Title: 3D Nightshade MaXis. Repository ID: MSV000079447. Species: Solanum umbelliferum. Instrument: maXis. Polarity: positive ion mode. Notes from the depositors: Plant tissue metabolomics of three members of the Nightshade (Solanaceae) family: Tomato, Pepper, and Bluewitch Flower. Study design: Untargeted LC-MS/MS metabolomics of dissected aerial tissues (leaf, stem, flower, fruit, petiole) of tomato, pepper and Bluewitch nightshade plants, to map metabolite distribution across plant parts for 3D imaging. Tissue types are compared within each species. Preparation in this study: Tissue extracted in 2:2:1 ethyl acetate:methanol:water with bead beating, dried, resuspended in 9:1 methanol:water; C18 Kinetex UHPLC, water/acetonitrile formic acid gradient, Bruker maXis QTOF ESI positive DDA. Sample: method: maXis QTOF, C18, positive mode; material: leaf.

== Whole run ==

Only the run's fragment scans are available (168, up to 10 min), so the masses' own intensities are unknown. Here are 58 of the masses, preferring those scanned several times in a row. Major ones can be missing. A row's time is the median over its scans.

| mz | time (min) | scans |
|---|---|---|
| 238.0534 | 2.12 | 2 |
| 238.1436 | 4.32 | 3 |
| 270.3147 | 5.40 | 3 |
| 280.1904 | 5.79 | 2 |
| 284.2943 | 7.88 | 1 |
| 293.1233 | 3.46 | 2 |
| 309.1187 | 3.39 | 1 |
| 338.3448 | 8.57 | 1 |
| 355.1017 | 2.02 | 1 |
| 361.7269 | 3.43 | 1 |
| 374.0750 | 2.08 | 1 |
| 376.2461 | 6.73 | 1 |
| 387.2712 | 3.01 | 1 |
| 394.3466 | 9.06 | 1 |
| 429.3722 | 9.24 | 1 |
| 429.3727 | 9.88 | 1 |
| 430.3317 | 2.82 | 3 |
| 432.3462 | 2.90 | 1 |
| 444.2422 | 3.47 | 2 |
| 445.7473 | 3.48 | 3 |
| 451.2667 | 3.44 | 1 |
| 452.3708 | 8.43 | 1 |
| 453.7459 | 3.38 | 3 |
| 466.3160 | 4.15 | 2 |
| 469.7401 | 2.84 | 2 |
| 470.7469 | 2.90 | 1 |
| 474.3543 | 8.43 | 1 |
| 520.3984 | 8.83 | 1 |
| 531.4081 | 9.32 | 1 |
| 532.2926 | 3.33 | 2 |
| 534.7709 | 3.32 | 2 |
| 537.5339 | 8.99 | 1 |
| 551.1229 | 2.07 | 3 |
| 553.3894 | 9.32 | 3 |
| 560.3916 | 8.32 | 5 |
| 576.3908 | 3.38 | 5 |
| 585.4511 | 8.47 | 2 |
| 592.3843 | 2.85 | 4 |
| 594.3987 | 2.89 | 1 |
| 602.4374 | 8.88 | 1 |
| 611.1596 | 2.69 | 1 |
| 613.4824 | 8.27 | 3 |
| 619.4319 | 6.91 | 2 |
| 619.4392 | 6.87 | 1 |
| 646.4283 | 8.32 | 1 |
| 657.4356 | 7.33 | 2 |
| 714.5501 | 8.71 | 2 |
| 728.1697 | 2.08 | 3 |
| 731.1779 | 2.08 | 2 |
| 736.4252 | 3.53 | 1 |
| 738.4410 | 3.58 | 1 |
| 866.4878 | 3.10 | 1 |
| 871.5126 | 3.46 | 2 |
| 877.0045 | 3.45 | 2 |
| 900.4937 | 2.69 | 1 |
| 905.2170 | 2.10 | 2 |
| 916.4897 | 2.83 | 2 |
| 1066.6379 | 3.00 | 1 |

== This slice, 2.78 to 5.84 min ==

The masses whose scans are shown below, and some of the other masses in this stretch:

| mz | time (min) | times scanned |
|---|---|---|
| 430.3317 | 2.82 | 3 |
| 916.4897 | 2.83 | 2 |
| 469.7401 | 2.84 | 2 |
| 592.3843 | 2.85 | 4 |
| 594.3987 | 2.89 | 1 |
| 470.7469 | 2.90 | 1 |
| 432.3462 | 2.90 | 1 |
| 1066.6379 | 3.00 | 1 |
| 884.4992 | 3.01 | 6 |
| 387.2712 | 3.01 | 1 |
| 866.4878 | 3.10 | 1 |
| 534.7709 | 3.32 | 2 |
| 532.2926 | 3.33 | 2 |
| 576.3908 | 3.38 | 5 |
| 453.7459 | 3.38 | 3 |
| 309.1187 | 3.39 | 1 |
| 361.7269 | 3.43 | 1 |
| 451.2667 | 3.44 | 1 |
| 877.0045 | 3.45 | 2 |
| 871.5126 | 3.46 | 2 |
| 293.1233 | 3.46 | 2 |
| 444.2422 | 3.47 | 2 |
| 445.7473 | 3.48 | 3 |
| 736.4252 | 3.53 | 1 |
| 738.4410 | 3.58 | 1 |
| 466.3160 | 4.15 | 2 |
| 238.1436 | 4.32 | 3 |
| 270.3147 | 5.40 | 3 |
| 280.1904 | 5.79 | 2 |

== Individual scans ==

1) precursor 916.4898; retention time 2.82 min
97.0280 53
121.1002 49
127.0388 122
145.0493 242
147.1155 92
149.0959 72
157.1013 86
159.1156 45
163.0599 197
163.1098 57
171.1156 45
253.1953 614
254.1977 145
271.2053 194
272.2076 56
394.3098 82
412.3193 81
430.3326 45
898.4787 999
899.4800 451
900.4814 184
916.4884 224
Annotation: Likely formula C45H73NO18 ([M+H]+, ion C45H74NO18+). Class: Steroids and steroid derivatives.
Peak formulas, by exact mass: 97.0280 = C5H5O2+; 121.1002 = C9H13+; 127.0388 = C6H7O3+; 145.0493 = C6H9O4+; 147.1155 = C11H15+; 149.0959 = C10H13O+; 157.1013 = C12H13+; 159.1156 = C12H15+; 163.0599 = C6H11O5+; 171.1156 = C13H15+; 253.1953 = C19H25+; 271.2053 = C19H27O+; 394.3098 = C27H40NO+; 412.3193 = C27H42NO2+; 430.3326 = C27H44NO3+; 898.4787 = C45H72NO17+ (H2O lost); 916.4884 = precursor
Structure candidates for C45H73NO18 [M+H]+, most likely first: CC1CNC2(OC3CC4C5CC=C6CC(OC7OC(CO)C(OC8OC(CO)C(O)C(O)C8OC8OC(CO)C(O)C(O)C8O)C(O)C7O)CCC6(C)C5CCC4(C)C3C2C)C(O)C1 (in silico), p=0.11; CC1CNC2(OC3CC4C5CC=C6CC(OC7OC(CO)C(O)C(OC8OC(CO)C(O)C(O)C8O)C7OC7OC(CO)C(O)C(O)C7O)CCC6(C)C5CCC4(C)C3C2C)C(O)C1 (in silico), p=0.08; other, p=0.81

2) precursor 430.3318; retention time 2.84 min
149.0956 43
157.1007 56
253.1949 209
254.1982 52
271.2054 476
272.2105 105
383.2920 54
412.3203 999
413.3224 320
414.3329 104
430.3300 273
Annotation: Likely formula C27H43NO3 ([M+H]+, ion C27H44NO3+).
Peak formulas, by exact mass: 149.0956 = C10H13O+; 157.1007 = C12H13+; 253.1949 = C19H25+ (C8H19NO3 lost); 271.2054 = C19H27O+ (C8H17NO2 lost); 383.2920 = C26H39O2+ (CH5NO lost); 412.3203 = C27H42NO2+ (H2O lost); 430.3300 = precursor
Structure candidates for C27H43NO3 [M+H]+, most likely first: CC1CNC2(OC3CC4C5CC=C6CC(O)CCC6(C)C5CCC4(C)C3C2C)C(O)C1, p=0.08; CC1C2C(CC3C4CC=C5CC(O)CCC5(C)C4CCC32C)OC12CCC(CO)CN2, p=0.03; other, p=0.89

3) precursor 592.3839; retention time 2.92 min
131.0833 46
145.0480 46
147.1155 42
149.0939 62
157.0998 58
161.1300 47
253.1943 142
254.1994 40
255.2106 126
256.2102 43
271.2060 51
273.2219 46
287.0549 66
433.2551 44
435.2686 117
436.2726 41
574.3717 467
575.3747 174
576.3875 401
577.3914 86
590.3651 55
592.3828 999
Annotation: Likely formula C33H53NO8 ([M+H]+, ion C33H54NO8+).
Peak formulas, by exact mass: 147.1155 = C11H15+; 157.0998 = C12H13+; 253.1943 = C19H25+; 255.2106 = C19H27+; 271.2060 = C19H27O+; 273.2219 = C19H29O+; 287.0549 = C15H11O6+; 433.2551 = C25H37O6+ (C8H17NO2 lost); 574.3717 = C33H52NO7+ (H2O lost); 592.3828 = precursor
Structure candidates for C33H53NO8 [M+H]+, most likely first: CC1CNC2(OC3CC4C5CC=C6CC(OC7OC(CO)C(O)C(O)C7O)CCC6(C)C5CCC4(C)C3C2C)C(O)C1 (in silico), p=0.11; other, p=0.89

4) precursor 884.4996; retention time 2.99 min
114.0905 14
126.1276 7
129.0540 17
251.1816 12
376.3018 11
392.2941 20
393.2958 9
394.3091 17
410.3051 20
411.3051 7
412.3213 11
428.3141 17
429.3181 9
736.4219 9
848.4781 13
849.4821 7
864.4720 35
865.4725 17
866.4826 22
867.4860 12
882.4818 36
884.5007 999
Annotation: Likely formula C45H73NO16 ([M+H]+, ion C45H74NO16+). Class: Steroids and steroid derivatives.
Peak formulas, by exact mass: 114.0905 = C6H12NO+; 126.1276 = C8H16N+; 129.0540 = C6H9O3+; 376.3018 = C27H38N+; 392.2941 = C27H38NO+; 394.3091 = C27H40NO+; 410.3051 = C27H40NO2+; 411.3051 = C31H39+; 412.3213 = C27H42NO2+; 428.3141 = C27H42NO3+; 736.4219 = C39H62NO12+ (C6H12O4 lost); 848.4781 = C45H70NO14+ (2 H2O lost); 866.4826 = C45H72NO15+ (H2O lost); 884.5007 = precursor
Structure candidates for C45H73NO16 [M+H]+, most likely first: CC1CCC2(NC1)OC1CC3C4CC=C5CC(OC6OC(CO)C(OC7OC(C)C(O)C(O)C7O)C(O)C6OC6OC(C)C(O)C(O)C6O)CCC5(C)C4CC(O)C3(C)C1C2C, p=0.12; CC1CCC2(NC1)OC1CC3C4CC=C5CC(OC6OC(CO)C(O)C(O)C6OC6OC(C)C(OC7OC(C)C(O)C(O)C7O)C(O)C6O)CCC5(C)C4CC(O)C3(C)C1C2C, p=0.06; CC1CCC2(NC1)OC1CC3C4CC=C5CC(OC6OC(CO)C(O)C(OC7OC(C)C(O)C(O)C7O)C6OC6OC(C)C(O)C(O)C6O)CCC5(C)C4CC(O)C3(C)C1C2C (in silico), p=0.04; other, p=0.78

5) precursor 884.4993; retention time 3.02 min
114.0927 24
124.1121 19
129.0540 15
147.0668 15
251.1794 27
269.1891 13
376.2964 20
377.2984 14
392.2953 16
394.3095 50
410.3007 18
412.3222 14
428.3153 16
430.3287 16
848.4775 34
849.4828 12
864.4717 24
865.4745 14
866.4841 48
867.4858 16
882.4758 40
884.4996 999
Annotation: Likely formula C45H73NO16 ([M+H]+, ion C45H74NO16+).
Peak formulas, by exact mass: 124.1121 = C8H14N+; 129.0540 = C6H9O3+; 251.1794 = C19H23+; 269.1891 = C19H25O+; 392.2953 = C27H38NO+; 394.3095 = C27H40NO+; 412.3222 = C27H42NO2+; 428.3153 = C27H42NO3+; 848.4775 = C45H70NO14+ (2 H2O lost); 866.4841 = C45H72NO15+ (H2O lost); 884.4996 = precursor
Structure candidates for C45H73NO16 [M+H]+, most likely first: CC1CCC2(NC1)OC1CC3C4CC=C5CC(OC6OC(CO)C(OC7OC(C)C(O)C(O)C7O)C(O)C6OC6OC(C)C(O)C(O)C6O)CCC5(C)C4CC(O)C3(C)C1C2C, p=0.12; CC1CCC2(NC1)OC1CC3C4CC=C5CC(OC6OC(CO)C(O)C(O)C6OC6OC(C)C(OC7OC(C)C(O)C(O)C7O)C(O)C6O)CCC5(C)C4CC(O)C3(C)C1C2C, p=0.07; CC1CCC2(NC1)OC1CC3C4CC=C5CC(OC6OC(CO)C(O)C(OC7OC(C)C(O)C(O)C7O)C6OC6OC(C)C(O)C(O)C6O)CCC5(C)C4CC(O)C3(C)C1C2C (in silico), p=0.04; other, p=0.77

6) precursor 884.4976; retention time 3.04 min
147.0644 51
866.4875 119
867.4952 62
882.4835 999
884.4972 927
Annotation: Ion formula probably C45H74NO16+.

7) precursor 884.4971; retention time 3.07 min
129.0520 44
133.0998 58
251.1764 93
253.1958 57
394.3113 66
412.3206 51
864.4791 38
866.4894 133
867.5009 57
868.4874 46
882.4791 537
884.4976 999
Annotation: Ion formula probably C45H74NO16+.

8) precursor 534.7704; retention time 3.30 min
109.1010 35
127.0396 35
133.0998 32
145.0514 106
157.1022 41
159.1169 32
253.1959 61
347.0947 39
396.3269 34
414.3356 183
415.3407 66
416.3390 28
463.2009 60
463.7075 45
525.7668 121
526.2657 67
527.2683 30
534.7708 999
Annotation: By mass alone: 159.1169 C12H15+, 157.1022 C12H13+, 109.1010 C8H13+.

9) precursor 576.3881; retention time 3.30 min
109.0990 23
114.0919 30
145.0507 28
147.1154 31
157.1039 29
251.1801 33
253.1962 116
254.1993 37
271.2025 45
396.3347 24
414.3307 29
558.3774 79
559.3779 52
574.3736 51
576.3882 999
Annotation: [M+H]+ of C33H53NO7; a weak lead is 3beta-{O-glucopyranosyloxy}-22alphaN-spirosol-5-ene, CC1CCC2(NC1)OC1CC3C4CC=C5CC(OC6OC(CO)C(O)C(O)C6O)CCC5(C)C4CCC3(C)C1C2C or something close to it. Class: Steroids and steroid derivatives.
Peak formulas, by exact mass: 114.0919 = C6H12NO+; 145.0507 = C6H9O4+; 147.1154 = C11H15+; 251.1801 = C19H23+; 253.1962 = C19H25+; 558.3774 = C33H52NO6+ (H2O lost); 576.3882 = precursor

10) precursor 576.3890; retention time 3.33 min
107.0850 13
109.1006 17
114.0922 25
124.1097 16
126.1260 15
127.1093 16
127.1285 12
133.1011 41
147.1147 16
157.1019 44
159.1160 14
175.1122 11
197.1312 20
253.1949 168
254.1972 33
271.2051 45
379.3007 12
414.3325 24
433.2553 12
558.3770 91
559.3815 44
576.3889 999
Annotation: [M+H]+ of C33H53NO7; a weak lead is 3beta-{O-glucopyranosyloxy}-22alphaN-spirosol-5-ene, CC1CCC2(NC1)OC1CC3C4CC=C5CC(OC6OC(CO)C(O)C(O)C6O)CCC5(C)C4CCC3(C)C1C2C or something close to it. Class: Steroids and steroid derivatives.
Peak formulas, by exact mass: 107.0850 = C8H11+; 109.1006 = C8H13+; 114.0922 = C6H12NO+; 133.1011 = C10H13+; 157.1019 = C12H13+; 159.1160 = C12H15+; 175.1122 = C12H15O+; 197.1312 = C15H17+; 253.1949 = C19H25+; 271.2051 = C19H27O+; 379.3007 = C27H39O+ (C6H15NO6 lost); 433.2553 = C25H37O6+ (C8H17NO lost); 558.3770 = C33H52NO6+ (H2O lost); 576.3889 = precursor

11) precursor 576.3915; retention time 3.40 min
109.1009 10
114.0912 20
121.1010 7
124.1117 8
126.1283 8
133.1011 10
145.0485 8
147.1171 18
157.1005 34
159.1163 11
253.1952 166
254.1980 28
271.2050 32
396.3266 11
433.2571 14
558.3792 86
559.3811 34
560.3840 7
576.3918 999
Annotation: [M+H]+ of C33H53NO7; a weak lead is 3beta-{O-glucopyranosyloxy}-22alphaN-spirosol-5-ene, CC1CCC2(NC1)OC1CC3C4CC=C5CC(OC6OC(CO)C(O)C(O)C6O)CCC5(C)C4CCC3(C)C1C2C or something close to it.
Peak formulas, by exact mass: 109.1009 = C8H13+; 114.0912 = C6H12NO+; 121.1010 = C9H13+; 124.1117 = C8H14N+; 126.1283 = C8H16N+; 133.1011 = C10H13+; 145.0485 = C6H9O4+; 147.1171 = C11H15+; 157.1005 = C12H13+; 159.1163 = C12H15+; 253.1952 = C19H25+; 271.2050 = C19H27O+; 396.3266 = C27H42NO+ (C6H12O6 lost); 433.2571 = C25H37O6+ (C8H17NO lost); 558.3792 = C33H52NO6+ (H2O lost); 576.3918 = precursor

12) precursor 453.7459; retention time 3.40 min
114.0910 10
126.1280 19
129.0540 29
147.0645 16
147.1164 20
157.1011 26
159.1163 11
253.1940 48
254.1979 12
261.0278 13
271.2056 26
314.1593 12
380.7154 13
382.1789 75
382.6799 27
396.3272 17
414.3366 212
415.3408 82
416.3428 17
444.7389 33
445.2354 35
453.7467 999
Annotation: By mass alone: 157.1011 C12H13+, 147.1164 C11H15+, 126.1280 C8H16N+.

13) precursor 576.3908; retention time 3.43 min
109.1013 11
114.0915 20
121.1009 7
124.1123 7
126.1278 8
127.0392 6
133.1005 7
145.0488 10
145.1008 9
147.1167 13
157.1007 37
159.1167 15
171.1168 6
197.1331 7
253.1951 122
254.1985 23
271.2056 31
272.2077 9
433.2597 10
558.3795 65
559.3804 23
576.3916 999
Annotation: [M+H]+ of C33H53NO7; a weak lead is 3beta-{O-glucopyranosyloxy}-22alphaN-spirosol-5-ene, CC1CCC2(NC1)OC1CC3C4CC=C5CC(OC6OC(CO)C(O)C(O)C6O)CCC5(C)C4CCC3(C)C1C2C or something close to it. Class: Steroids and steroid derivatives.
Peak formulas, by exact mass: 109.1013 = C8H13+; 114.0915 = C6H12NO+; 121.1009 = C9H13+; 124.1123 = C8H14N+; 126.1278 = C8H16N+; 127.0392 = C6H7O3+; 133.1005 = C10H13+; 145.0488 = C6H9O4+; 145.1008 = C11H13+; 147.1167 = C11H15+; 157.1007 = C12H13+; 159.1167 = C12H15+; 171.1168 = C13H15+; 197.1331 = C15H17+; 253.1951 = C19H25+; 271.2056 = C19H27O+; 433.2597 = C25H37O6+ (C8H17NO lost); 558.3795 = C33H52NO6+ (H2O lost); 576.3916 = precursor

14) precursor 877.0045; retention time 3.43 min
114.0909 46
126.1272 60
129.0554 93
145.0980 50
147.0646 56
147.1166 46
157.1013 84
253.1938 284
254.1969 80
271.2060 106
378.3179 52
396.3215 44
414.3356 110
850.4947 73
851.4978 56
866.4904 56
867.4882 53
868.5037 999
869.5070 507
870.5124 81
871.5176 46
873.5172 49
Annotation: By mass alone: 157.1013 C12H13+, 126.1272 C8H16N+.

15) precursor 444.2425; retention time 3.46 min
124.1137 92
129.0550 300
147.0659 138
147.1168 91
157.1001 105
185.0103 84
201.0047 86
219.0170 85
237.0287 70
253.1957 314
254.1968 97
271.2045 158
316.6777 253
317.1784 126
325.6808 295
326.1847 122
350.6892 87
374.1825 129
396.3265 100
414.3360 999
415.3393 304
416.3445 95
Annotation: By mass alone: 147.1168 C11H15+.

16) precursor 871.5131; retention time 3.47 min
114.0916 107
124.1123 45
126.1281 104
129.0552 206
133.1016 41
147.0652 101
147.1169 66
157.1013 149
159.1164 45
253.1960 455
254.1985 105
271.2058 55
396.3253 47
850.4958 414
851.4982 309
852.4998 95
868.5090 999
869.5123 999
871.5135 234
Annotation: By mass alone: 157.1013 C12H13+, 147.1169 C11H15+, 126.1281 C8H16N+.

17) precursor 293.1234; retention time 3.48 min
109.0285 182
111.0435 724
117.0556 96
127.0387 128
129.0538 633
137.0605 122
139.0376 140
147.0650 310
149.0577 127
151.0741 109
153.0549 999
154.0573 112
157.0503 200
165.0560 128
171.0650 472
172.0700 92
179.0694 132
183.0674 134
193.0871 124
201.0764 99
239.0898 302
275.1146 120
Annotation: The ion is C12H21O8+.
Peak formulas, by exact mass: 109.0285 = C6H5O2+; 111.0435 = C6H7O2+ (C6H14O6 lost); 117.0556 = C5H9O3+ (C7H12O5 lost); 127.0387 = C6H7O3+ (C6H14O5 lost); 129.0538 = C6H9O3+ (C6H12O5 lost); 137.0605 = C8H9O2+; 139.0376 = C7H7O3+; 147.0650 = C6H11O4+ (C6H10O4 lost); 151.0741 = C9H11O2+; 153.0549 = C8H9O3+; 157.0503 = C7H9O4+ (C5H12O4 lost); 171.0650 = C8H11O4+ (C4H10O4 lost); 179.0694 = C10H11O3+; 193.0871 = C11H13O3+; 201.0764 = C9H13O5+ (C3H8O3 lost); 239.0898 = C12H15O5+ (3 H2O lost); 275.1146 = C12H19O7+ (H2O lost)

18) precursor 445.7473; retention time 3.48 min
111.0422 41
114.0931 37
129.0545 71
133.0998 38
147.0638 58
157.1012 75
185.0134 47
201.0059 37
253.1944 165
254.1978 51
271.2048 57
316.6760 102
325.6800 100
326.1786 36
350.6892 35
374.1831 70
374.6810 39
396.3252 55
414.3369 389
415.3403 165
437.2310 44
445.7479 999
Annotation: By mass alone: 157.1012 C12H13+.

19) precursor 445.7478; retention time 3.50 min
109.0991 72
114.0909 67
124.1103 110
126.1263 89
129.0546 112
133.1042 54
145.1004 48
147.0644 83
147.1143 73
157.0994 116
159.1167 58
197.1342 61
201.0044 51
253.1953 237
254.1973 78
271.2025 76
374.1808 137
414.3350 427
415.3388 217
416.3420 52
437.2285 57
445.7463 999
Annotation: By mass alone: 159.1167 C12H15+.

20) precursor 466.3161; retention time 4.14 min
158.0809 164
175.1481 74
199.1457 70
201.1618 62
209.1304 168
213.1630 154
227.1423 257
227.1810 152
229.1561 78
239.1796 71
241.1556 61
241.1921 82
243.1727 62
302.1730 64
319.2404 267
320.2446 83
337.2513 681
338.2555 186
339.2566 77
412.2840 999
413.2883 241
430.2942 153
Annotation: Tentative: glycocholic acid (C26H43NO6, [M+H]+), CC(CCC(=O)NCC(=O)O)C1CCC2C3C(O)CC4CC(O)CCC4(C)C3CC(O)C12C, or a close isomer. Class: Lipids and lipid-like molecules > Steroids and steroid derivatives.
Peak formulas, by exact mass: 158.0809 = C7H12NO3+; 175.1481 = C13H19+; 213.1630 = C16H21+; 227.1423 = C16H19O+; 227.1810 = C17H23+; 239.1796 = C18H23+; 243.1727 = C17H23O+; 319.2404 = C24H31+; 337.2513 = C24H33O+; 412.2840 = C26H38NO3+ (3 H2O lost); 430.2942 = C26H40NO4+ (2 H2O lost)

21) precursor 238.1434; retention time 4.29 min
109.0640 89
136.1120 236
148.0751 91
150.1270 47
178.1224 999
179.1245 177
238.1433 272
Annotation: Likely formula C13H19NO3 ([M+H]+, ion C13H20NO3+).
Peak formulas, by exact mass: 109.0640 = C7H9O+ (C6H11NO2 lost); 136.1120 = C9H14N+ (C4H6O3 lost); 148.0751 = C9H10NO+ (C4H10O2 lost); 150.1270 = C10H16N+ (C3H4O3 lost); 178.1224 = C11H16NO+ (C2H4O2 lost); 238.1433 = precursor

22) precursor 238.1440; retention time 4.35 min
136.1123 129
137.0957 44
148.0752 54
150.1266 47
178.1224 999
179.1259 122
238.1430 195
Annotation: Likely formula C13H19NO3 ([M+H]+, ion C13H20NO3+).
Peak formulas, by exact mass: 136.1123 = C9H14N+ (C4H6O3 lost); 137.0957 = C9H13O+ (C4H7NO2 lost); 148.0752 = C9H10NO+ (C4H10O2 lost); 150.1266 = C10H16N+ (C3H4O3 lost); 178.1224 = C11H16NO+ (C2H4O2 lost); 238.1430 = precursor

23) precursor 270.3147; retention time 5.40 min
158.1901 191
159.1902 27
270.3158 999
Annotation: Ion formula probably C18H40N+. Class: Organonitrogen compounds.
Peak formulas, by exact mass: 158.1901 = C10H24N+ (C8H16 lost); 270.3158 = precursor

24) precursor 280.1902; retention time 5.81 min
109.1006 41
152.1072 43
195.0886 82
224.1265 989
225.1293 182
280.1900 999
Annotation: Likely formula C16H25NO3 ([M+H]+, ion C16H26NO3+).
Peak formulas, by exact mass: 109.1006 = C8H13+ (C8H13NO3 lost); 152.1072 = C9H14NO+ (C7H12O2 lost); 224.1265 = C12H18NO3+ (C4H8 lost); 280.1900 = precursor

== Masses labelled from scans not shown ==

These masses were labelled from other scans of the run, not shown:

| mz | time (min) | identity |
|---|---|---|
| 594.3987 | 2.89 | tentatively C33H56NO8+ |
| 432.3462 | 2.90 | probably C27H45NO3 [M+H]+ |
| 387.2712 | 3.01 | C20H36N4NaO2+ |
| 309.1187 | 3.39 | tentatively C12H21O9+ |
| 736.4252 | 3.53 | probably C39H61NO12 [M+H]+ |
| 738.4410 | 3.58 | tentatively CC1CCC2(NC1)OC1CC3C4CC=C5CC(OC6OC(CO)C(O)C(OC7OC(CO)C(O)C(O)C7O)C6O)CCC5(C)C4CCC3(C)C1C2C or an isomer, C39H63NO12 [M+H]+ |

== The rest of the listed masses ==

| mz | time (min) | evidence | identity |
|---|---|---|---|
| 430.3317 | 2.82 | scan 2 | probably C27H43NO3 [M+H]+ |
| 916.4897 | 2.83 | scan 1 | probably C45H73NO18 [M+H]+ |
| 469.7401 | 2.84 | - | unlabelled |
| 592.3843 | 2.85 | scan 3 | probably C33H53NO8 [M+H]+ |
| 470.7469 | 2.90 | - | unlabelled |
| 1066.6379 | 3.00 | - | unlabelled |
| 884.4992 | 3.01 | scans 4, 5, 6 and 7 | probably C45H73NO16 [M+H]+ |
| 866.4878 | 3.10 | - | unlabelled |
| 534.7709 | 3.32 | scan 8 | unlabelled |
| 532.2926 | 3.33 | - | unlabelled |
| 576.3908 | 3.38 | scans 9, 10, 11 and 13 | tentatively 3beta-{O-glucopyranosyloxy}-22alphaN-spirosol-5-ene or an isomer, C33H53NO7 [M+H]+ |
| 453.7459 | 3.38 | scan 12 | unlabelled |
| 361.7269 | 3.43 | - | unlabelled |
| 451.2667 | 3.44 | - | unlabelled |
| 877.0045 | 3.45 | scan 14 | unlabelled |
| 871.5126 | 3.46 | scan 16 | unlabelled |
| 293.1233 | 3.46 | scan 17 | C12H21O8+ |
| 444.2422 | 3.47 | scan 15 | unlabelled |
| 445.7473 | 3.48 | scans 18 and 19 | unlabelled |
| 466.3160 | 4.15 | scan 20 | tentatively glycocholic acid or an isomer, C26H43NO6 [M+H]+ |
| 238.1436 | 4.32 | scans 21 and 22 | probably C13H19NO3 [M+H]+ |
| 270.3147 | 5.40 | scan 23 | tentatively C18H40N+ |
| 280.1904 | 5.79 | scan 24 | probably C16H25NO3 [M+H]+ |